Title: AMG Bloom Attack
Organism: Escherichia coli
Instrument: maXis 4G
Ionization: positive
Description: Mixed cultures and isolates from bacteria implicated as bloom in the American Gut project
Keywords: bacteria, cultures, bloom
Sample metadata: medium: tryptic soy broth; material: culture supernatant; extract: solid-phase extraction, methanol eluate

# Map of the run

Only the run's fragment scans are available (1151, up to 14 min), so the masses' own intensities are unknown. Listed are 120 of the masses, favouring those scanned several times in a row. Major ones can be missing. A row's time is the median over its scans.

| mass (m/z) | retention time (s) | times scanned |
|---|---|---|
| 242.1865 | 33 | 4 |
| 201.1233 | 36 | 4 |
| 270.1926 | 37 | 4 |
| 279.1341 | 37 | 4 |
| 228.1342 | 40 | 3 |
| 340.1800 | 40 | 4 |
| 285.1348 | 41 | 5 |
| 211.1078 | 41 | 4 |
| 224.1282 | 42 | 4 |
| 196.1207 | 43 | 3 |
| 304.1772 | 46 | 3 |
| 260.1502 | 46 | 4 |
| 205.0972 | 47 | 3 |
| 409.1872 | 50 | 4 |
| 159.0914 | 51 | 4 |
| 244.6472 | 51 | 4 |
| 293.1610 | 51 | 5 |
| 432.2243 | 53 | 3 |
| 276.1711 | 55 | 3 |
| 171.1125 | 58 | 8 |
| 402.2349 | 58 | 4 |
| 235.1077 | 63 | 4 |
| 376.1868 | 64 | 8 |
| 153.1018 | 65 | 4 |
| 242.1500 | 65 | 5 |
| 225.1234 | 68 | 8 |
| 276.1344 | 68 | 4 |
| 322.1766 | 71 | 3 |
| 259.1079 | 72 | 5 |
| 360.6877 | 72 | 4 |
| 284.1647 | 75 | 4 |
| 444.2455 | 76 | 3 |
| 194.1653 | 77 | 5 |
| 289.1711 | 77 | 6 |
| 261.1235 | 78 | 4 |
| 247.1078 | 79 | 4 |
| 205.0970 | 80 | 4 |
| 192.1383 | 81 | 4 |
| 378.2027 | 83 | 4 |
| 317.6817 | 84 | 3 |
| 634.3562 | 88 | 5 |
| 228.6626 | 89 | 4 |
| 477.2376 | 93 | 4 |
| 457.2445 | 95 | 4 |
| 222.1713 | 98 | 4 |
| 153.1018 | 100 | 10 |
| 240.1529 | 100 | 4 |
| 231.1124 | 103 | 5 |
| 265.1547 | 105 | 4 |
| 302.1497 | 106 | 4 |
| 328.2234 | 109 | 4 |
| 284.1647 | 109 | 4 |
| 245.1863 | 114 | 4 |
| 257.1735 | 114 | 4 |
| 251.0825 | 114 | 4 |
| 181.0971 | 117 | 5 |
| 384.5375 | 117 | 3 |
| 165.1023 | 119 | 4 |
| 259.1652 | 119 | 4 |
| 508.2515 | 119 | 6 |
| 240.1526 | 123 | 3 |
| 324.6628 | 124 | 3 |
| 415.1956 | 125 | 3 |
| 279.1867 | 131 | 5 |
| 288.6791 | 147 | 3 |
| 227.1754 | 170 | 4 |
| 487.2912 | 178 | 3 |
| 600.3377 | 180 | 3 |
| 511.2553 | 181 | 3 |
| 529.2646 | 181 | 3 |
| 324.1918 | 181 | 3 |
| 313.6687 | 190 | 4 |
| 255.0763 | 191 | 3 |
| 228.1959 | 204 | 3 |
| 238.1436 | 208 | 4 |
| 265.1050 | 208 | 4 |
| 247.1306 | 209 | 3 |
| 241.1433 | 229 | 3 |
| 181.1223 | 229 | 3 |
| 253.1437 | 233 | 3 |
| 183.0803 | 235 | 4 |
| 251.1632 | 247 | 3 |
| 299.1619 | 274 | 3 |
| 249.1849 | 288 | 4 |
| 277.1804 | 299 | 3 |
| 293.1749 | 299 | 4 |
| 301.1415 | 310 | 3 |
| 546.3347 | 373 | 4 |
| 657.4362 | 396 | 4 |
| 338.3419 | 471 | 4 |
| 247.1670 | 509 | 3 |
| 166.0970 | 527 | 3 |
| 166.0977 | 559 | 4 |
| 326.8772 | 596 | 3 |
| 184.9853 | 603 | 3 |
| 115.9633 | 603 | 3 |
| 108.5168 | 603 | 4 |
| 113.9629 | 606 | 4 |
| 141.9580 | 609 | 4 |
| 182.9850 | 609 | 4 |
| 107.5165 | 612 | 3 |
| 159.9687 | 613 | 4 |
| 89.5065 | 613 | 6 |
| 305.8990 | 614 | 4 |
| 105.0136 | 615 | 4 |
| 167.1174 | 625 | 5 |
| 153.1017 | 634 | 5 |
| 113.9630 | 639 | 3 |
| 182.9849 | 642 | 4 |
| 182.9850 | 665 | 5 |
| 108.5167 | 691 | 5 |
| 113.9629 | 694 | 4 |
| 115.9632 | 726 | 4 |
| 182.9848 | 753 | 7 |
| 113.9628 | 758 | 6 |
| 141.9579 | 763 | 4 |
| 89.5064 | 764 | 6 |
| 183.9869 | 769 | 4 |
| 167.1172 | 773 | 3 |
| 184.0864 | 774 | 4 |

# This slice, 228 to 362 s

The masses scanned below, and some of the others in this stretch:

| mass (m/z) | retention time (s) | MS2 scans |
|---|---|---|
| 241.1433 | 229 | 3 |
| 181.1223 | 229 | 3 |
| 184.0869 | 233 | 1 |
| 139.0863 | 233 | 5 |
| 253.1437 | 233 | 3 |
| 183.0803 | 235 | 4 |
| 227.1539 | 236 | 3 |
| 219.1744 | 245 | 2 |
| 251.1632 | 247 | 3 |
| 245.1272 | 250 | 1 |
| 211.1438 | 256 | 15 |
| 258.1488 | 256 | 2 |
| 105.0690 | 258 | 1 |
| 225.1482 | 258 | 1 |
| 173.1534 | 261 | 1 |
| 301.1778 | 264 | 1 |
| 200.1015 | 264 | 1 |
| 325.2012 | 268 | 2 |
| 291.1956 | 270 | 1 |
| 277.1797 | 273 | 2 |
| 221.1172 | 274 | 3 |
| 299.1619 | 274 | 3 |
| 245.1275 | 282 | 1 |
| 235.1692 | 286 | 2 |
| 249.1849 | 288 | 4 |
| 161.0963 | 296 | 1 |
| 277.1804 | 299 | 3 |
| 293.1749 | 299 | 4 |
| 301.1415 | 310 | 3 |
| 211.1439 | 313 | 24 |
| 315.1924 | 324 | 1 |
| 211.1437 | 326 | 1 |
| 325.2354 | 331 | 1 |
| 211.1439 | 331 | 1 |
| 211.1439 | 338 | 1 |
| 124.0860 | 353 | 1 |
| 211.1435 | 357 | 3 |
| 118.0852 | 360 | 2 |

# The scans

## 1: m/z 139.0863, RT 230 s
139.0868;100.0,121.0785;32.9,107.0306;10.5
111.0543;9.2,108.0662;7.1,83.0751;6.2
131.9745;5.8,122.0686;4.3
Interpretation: Neutral losses: C2H4 to 111.0543. Best ion formula, uncertain: C7H11N2O+.

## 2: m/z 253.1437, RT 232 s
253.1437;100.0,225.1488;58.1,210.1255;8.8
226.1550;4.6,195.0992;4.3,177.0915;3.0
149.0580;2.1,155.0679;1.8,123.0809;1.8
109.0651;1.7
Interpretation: Assigned product ions: 225.1488 C13H21O3+, 195.0992 C11H15O3+, 177.0915 C11H13O2+. C14H21O4+; most likely C14H20O4 as [M+H]+. No structure assigned. Estimated probability 0.92.

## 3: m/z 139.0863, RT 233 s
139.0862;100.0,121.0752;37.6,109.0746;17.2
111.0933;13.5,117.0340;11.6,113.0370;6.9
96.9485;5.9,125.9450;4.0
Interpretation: Neutral losses: H2O to 121.0752, CH2O to 109.0746. C7H11N2O+; most likely C7H10N2O as [M+H]+. No structure assigned. A better scan would help confirm this. Estimated probability 0.87.
Structure candidates for C7H10N2O [M+H]+, most likely first:
- 2-(3-methylpyrazin-2-yl)ethanol, Cc1nccnc1CCO (0.27)
- 2-(6-methylpyrazin-2-yl)ethanol, Cc1cncc(CCO)n1 (0.19)
- 2-(5-methylpyrazin-2-yl)ethanol, Cc1cnc(CCO)cn1 (0.04)
- 3-(2-methyl-1H-imidazol-5-yl)prop-2-en-1-ol, Cc1ncc(C=CCO)[nH]1 (0.03)
- other (0.47)

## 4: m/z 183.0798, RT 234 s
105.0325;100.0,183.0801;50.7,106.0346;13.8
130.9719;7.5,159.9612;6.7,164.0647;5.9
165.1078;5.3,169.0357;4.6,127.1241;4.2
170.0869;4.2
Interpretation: Neutral losses: C6H6 to 105.0325. C13H11O+; most likely C13H10O as [M+H]+. No structure assigned. A better scan would help confirm this. Estimated probability 0.72.
Structure candidates for C13H10O [M+H]+, most likely first:
- Benzophenone, O=C(c1ccccc1)c1ccccc1 (0.19)
- Atractylodin, CC=CC#CC#CC=Cc1ccco1 (0.03)
- other (0.78)

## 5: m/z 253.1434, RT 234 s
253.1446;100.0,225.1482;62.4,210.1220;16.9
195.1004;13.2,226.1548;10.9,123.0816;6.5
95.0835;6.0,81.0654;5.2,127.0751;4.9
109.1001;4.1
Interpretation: Neutral losses: CO to 225.1482. Small ions: 123.0816 C8H11O+. Candidate ion formulas, none certain: C14H21O4+, score 0.29. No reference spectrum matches.

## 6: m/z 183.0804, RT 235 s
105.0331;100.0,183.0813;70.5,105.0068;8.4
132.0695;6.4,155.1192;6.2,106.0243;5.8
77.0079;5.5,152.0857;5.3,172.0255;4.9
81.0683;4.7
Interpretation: Neutral losses: C6H6 to 105.0331. Tentatively Benzophenone, O=C(c1ccccc1)c1ccccc1 (C13H10O, [M+H]+). Estimated probability 0.57.
Structure candidates for C13H10O [M+H]+, most likely first:
- Benzophenone, O=C(c1ccccc1)c1ccccc1 (0.57)
- other (0.43)

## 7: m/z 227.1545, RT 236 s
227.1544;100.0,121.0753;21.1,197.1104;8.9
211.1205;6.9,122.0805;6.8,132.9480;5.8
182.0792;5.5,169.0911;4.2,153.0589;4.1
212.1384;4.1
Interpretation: Peaks explained: 211.1205 C14H15N2+, 121.0753 C7H9N2+. Best ion formula, uncertain: C15H19N2+.

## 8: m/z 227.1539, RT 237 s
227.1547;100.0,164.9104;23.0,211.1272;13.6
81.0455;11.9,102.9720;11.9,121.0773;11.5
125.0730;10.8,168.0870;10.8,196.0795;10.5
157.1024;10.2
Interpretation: Best ion formula, uncertain: C15H19N2+. A better scan would help confirm this.

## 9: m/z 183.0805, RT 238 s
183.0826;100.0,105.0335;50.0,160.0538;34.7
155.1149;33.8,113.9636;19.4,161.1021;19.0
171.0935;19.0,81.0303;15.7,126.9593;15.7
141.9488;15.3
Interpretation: Neutral losses: C6H6 to 105.0335. No formula scored well. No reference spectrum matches.

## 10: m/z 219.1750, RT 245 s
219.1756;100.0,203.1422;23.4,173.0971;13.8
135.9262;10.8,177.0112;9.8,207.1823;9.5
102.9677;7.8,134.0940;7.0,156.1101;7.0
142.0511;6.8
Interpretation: Best ion formula, uncertain: C15H23O+. A better scan would help confirm this.

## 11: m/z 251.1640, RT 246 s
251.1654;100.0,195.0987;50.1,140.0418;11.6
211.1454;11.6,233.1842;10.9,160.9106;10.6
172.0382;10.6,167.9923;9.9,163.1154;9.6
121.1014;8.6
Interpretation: Composition C15H23O3+; not identified further. A better scan would help confirm this. Some main peaks are unassigned, so the spectrum may be mixed.

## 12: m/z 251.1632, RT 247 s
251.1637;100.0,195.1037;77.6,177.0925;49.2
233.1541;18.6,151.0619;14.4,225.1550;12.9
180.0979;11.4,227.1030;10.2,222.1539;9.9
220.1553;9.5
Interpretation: Best ion formula, uncertain: C15H23O3+. A better scan would help confirm this.

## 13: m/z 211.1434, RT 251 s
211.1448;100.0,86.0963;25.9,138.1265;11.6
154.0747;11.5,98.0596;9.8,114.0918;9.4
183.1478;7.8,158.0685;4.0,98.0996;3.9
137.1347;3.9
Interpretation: Neutral losses: CO to 183.1478. Tentatively Cyclo(proline-leucine), CC(C)CC1NC(=O)C2CCCN2C1=O or a related isomer (C11H18N2O2, [M+H]+). Estimated probability 0.65. Likely class: Carboxylic acids and derivatives.
Structure candidates for C11H18N2O2 [M+H]+, most likely first:
- Cyclo(proline-leucine), CC(C)CC1NC(=O)C2CCCN2C1=O (0.43)
- other (0.57)

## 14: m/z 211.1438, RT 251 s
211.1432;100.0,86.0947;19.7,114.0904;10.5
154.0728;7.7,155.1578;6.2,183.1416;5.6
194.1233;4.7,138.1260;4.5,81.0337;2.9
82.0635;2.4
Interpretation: Fragments: 138.1260 C9H16N+, 114.0904 C6H12NO+, 86.0947 C5H12N+, 81.0337 C5H5O+. Tentatively Cyclo(proline-leucine), CC(C)CC1NC(=O)C2CCCN2C1=O or a related isomer (C11H18N2O2, [M+H]+). Estimated probability 0.58. Likely class: Carboxylic acids and derivatives.

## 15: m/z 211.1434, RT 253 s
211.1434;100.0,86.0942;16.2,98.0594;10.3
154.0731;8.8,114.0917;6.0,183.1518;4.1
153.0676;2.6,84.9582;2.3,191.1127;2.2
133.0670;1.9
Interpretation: Fragments: 114.0917 C6H12NO+, 98.0594 C5H8NO+. Composition C11H19N2O2+; not identified further.

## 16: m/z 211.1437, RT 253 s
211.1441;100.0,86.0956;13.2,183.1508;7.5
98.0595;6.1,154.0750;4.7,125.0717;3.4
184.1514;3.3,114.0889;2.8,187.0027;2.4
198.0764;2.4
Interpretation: Assigned ions: 125.0717 C6H9N2O+, 98.0595 C5H8NO+, 86.0956 C5H12N+. Tentatively Cyclo(proline-leucine), CC(C)CC1NC(=O)C2CCCN2C1=O or a related isomer (C11H18N2O2, [M+H]+).

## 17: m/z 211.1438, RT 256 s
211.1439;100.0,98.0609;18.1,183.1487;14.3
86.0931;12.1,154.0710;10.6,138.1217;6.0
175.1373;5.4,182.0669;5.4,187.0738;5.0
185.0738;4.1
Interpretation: Neutral losses: CO to 183.1487. Fragment formulas: 183.1487 C10H19N2O+, 98.0609 C5H8NO+. Tentatively Cyclo(proline-leucine), CC(C)CC1NC(=O)C2CCCN2C1=O or a related isomer (C11H18N2O2, [M+H]+).

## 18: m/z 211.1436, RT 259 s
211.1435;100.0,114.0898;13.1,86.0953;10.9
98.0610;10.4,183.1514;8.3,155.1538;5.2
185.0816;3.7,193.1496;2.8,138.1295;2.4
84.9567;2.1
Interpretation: Fragments: 114.0898 C6H12NO+, 98.0610 C5H8NO+, 86.0953 C5H12N+. Tentatively Cyclo(proline-leucine), CC(C)CC1NC(=O)C2CCCN2C1=O or a related isomer (C11H18N2O2, [M+H]+). Estimated probability 0.57. Likely class: Carboxylic acids and derivatives.

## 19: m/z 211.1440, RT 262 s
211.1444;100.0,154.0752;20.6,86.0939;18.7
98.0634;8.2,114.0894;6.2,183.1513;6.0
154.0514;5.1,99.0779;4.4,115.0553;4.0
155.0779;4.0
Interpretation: Fragment formulas: 115.0553 C9H7+, 114.0894 C6H12NO+. Best ion formula, uncertain: C11H19N2O2+.

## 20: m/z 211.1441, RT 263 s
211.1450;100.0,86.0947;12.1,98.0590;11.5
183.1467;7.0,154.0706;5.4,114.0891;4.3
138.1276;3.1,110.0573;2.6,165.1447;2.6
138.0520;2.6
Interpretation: Peaks explained: 138.1276 C9H16N+, 98.0590 C5H8NO+, 86.0947 C5H12N+. Tentatively Cyclo(proline-leucine), CC(C)CC1NC(=O)C2CCCN2C1=O or a related isomer (C11H18N2O2, [M+H]+).

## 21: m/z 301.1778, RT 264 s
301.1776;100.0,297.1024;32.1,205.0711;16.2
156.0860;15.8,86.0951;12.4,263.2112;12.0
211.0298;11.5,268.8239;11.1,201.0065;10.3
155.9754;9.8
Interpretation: Small ions: 86.0951 C5H12N+. Commonly read as 86.0951 (leucine or isoleucine immonium), though other structures fit. No formula scored well. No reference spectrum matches.

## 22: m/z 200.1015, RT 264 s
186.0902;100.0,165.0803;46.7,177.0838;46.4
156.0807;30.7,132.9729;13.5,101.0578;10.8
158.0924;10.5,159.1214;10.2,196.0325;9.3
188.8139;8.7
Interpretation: No formula scored well. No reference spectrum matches.

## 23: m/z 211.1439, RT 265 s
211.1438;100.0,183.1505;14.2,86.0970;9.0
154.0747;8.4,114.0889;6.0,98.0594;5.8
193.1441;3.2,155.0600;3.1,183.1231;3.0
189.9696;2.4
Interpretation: Assigned product ions: 183.1505 C10H19N2O+, 98.0594 C5H8NO+, 86.0970 C5H12N+. C11H19N2O2+; most likely C11H18N2O2 as [M+H]+. No structure assigned. Estimated probability 0.71. Likely class: Carboxylic acids and derivatives.
Structure candidates for C11H18N2O2 [M+H]+, most likely first:
- Cyclo(proline-leucine), CC(C)CC1NC(=O)C2CCCN2C1=O (0.43)
- CCCCC1NC(=O)C2CCCN2C1=O (0.03)
- other (0.54)

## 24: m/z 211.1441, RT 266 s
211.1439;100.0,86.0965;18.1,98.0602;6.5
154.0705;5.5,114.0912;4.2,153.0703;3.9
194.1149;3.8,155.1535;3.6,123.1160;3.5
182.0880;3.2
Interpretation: Fragments: 98.0602 C5H8NO+, 86.0965 C5H12N+. Tentatively Cyclo(proline-leucine), CC(C)CC1NC(=O)C2CCCN2C1=O or a related isomer (C11H18N2O2, [M+H]+). Estimated probability 0.57. Likely class: Carboxylic acids and derivatives.

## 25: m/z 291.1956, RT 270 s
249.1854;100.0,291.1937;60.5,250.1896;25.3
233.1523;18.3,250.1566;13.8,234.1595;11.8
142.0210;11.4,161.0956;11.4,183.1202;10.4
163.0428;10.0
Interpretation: Assigned product ions: 249.1854 C16H25O2+, 233.1523 C15H21O2+, 161.0956 C11H13O+. Composition C18H27O3+; not identified further. Estimated probability 0.96.

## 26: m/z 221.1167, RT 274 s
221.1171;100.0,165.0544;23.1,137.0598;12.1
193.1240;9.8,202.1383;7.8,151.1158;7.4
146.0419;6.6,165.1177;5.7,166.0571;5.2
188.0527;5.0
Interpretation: Neutral losses: C4H8 to 165.0544. Assigned product ions: 165.0544 C9H9O3+, 137.0598 C8H9O2+. Best ion formula, uncertain: C13H17O3+.

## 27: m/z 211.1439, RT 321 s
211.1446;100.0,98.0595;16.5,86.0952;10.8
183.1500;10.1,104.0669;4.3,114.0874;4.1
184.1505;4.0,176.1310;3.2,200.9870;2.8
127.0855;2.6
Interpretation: Assigned product ions: 98.0595 C5H8NO+, 86.0952 C5H12N+. C11H19N2O2+; most likely C11H18N2O2 as [M+H]+. No structure assigned. Estimated probability 0.81. Likely class: Carboxylic acids and derivatives.
Structure candidates for C11H18N2O2 [M+H]+, most likely first:
- Cyclo(proline-leucine), CC(C)CC1NC(=O)C2CCCN2C1=O (0.43)
- CCCCC1NC(=O)C2CCCN2C1=O (0.07)
- other (0.50)

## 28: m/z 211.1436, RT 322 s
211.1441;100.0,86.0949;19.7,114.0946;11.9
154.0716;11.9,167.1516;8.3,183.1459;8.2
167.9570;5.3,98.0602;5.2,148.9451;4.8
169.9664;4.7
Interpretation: Tentatively Cyclo(proline-leucine), CC(C)CC1NC(=O)C2CCCN2C1=O or a related isomer (C11H18N2O2, [M+H]+).

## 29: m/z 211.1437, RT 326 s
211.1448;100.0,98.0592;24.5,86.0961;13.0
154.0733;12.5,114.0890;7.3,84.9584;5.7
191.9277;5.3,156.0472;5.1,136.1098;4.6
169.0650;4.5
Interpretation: Neutral losses: C2H5NO2 to 136.1098. Fragments: 98.0592 C5H8NO+, 86.0961 C5H12N+. Best ion formula, uncertain: C11H19N2O2+. Estimated probability 0.63.
Structure candidates for C11H18N2O2 [M+H]+, most likely first:
- Cyclo(proline-leucine), CC(C)CC1NC(=O)C2CCCN2C1=O (0.06)
- CCCCC1NC(=O)C2CCCN2C1=O (0.04)
- other (0.90)

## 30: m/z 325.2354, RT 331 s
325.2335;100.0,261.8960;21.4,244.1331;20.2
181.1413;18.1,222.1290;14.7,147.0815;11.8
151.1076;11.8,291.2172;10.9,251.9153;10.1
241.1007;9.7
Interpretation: Composition C17H34NaO4+; not identified further. Another ion of the same compound would help confirm this.

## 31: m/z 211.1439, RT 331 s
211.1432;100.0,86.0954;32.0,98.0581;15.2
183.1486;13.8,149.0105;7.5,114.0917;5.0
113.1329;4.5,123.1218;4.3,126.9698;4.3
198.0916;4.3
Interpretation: Neutral losses: CO to 183.1486. Fragment formulas: 183.1486 C10H19N2O+, 114.0917 C6H12NO+, 113.1329 C8H17+, 98.0581 C5H8NO+, 86.0954 C5H12N+. Best ion formula, uncertain: C11H19N2O2+. Estimated probability 0.89. Likely class: Carboxylic acids and derivatives.

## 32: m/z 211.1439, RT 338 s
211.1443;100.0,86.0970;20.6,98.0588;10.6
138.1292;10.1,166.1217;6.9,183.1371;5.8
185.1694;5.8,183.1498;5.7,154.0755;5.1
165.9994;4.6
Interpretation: Neutral losses: CO to 183.1498, CH3NO to 166.1217. Assigned product ions: 166.1217 C10H16NO+, 98.0588 C5H8NO+, 86.0970 C5H12N+. Tentatively Cyclo(proline-leucine), CC(C)CC1NC(=O)C2CCCN2C1=O or a related isomer (C11H18N2O2, [M+H]+).

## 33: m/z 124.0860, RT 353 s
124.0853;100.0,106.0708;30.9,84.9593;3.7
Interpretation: Composition C6H10N3+; not identified further. A better scan would help confirm this.

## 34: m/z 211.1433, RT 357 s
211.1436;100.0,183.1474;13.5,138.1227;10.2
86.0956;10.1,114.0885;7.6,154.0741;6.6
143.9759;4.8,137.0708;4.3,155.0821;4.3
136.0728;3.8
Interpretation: Neutral losses: CO to 183.1474. Peaks explained: 183.1474 C10H19N2O+, 137.0708 C7H9N2O+, 86.0956 C5H12N+. Tentatively Cyclo(proline-leucine), CC(C)CC1NC(=O)C2CCCN2C1=O or a related isomer (C11H18N2O2, [M+H]+).

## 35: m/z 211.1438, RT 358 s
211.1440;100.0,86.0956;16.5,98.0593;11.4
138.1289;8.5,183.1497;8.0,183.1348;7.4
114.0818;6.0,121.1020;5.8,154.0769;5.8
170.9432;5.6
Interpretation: Neutral losses: CO to 183.1497. Peaks explained: 183.1497 C10H19N2O+, 138.1289 C9H16N+, 98.0593 C5H8NO+, 86.0956 C5H12N+. C11H19N2O2+; most likely C11H18N2O2 as [M+H]+. No structure assigned.

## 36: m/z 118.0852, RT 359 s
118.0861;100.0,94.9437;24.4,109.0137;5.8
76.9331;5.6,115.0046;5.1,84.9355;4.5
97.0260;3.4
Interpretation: Composition C5H12NO2+; not identified further. A better scan would help confirm this.

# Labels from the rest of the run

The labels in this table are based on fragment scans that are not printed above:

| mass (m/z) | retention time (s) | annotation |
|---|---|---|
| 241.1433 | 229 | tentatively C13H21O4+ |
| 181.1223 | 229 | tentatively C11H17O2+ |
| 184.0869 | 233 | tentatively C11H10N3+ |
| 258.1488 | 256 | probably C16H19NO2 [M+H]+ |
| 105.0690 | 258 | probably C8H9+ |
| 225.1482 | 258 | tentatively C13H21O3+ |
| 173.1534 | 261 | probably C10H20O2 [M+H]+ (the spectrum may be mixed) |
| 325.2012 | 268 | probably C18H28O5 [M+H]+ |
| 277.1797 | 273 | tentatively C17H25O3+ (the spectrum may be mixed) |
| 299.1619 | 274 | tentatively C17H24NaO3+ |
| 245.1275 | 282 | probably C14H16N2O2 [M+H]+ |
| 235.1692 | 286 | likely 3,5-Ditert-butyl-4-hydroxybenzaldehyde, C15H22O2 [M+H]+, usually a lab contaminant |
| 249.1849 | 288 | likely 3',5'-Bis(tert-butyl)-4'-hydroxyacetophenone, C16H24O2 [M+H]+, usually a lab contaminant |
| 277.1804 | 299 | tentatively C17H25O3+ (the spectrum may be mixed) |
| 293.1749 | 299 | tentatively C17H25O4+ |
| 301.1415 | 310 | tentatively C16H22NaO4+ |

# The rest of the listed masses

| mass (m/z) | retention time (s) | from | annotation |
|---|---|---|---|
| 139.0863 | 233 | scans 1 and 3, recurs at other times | probably C7H10N2O [M+H]+ (perhaps background, or a peak's tail) |
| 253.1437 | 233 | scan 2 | probably C14H20O4 [M+H]+ |
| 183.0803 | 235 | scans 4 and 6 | tentatively Benzophenone, C13H10O [M+H]+, usually a lab contaminant |
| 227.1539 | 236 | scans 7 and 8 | tentatively C15H19N2+ |
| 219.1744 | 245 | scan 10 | tentatively C15H23O+ |
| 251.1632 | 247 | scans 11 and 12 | probably C15H23O3+ (the spectrum may be mixed) |
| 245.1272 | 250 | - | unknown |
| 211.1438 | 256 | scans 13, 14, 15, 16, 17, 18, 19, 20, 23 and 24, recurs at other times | tentatively Cyclo(proline-leucine) or an isomer, C11H18N2O2 [M+H]+ (perhaps background, or a peak's tail) |
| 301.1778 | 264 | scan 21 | unknown |
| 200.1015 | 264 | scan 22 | unknown |
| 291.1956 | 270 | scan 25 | C18H27O3+ |
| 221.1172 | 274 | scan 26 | tentatively C13H17O3+ |
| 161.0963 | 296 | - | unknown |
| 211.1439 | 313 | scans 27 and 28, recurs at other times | tentatively Cyclo(proline-leucine) or an isomer, C11H18N2O2 [M+H]+ (perhaps background, or a peak's tail) |
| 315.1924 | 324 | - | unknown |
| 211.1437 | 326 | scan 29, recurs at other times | tentatively C11H19N2O2+ (perhaps background, or a peak's tail) |
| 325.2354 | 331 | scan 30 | probably C17H34NaO4+ |
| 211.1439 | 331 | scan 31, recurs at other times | tentatively C11H19N2O2+ (perhaps background, or a peak's tail) |
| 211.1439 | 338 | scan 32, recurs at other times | tentatively Cyclo(proline-leucine) or an isomer, C11H18N2O2 [M+H]+ (perhaps background, or a peak's tail) |
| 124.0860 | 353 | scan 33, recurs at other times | probably C6H10N3+ (perhaps background, or a peak's tail) |
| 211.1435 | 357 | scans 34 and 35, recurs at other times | tentatively Cyclo(proline-leucine) or an isomer, C11H18N2O2 [M+H]+ (perhaps background, or a peak's tail) |
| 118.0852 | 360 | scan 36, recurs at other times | probably C5H12NO2+ (perhaps background, or a peak's tail) |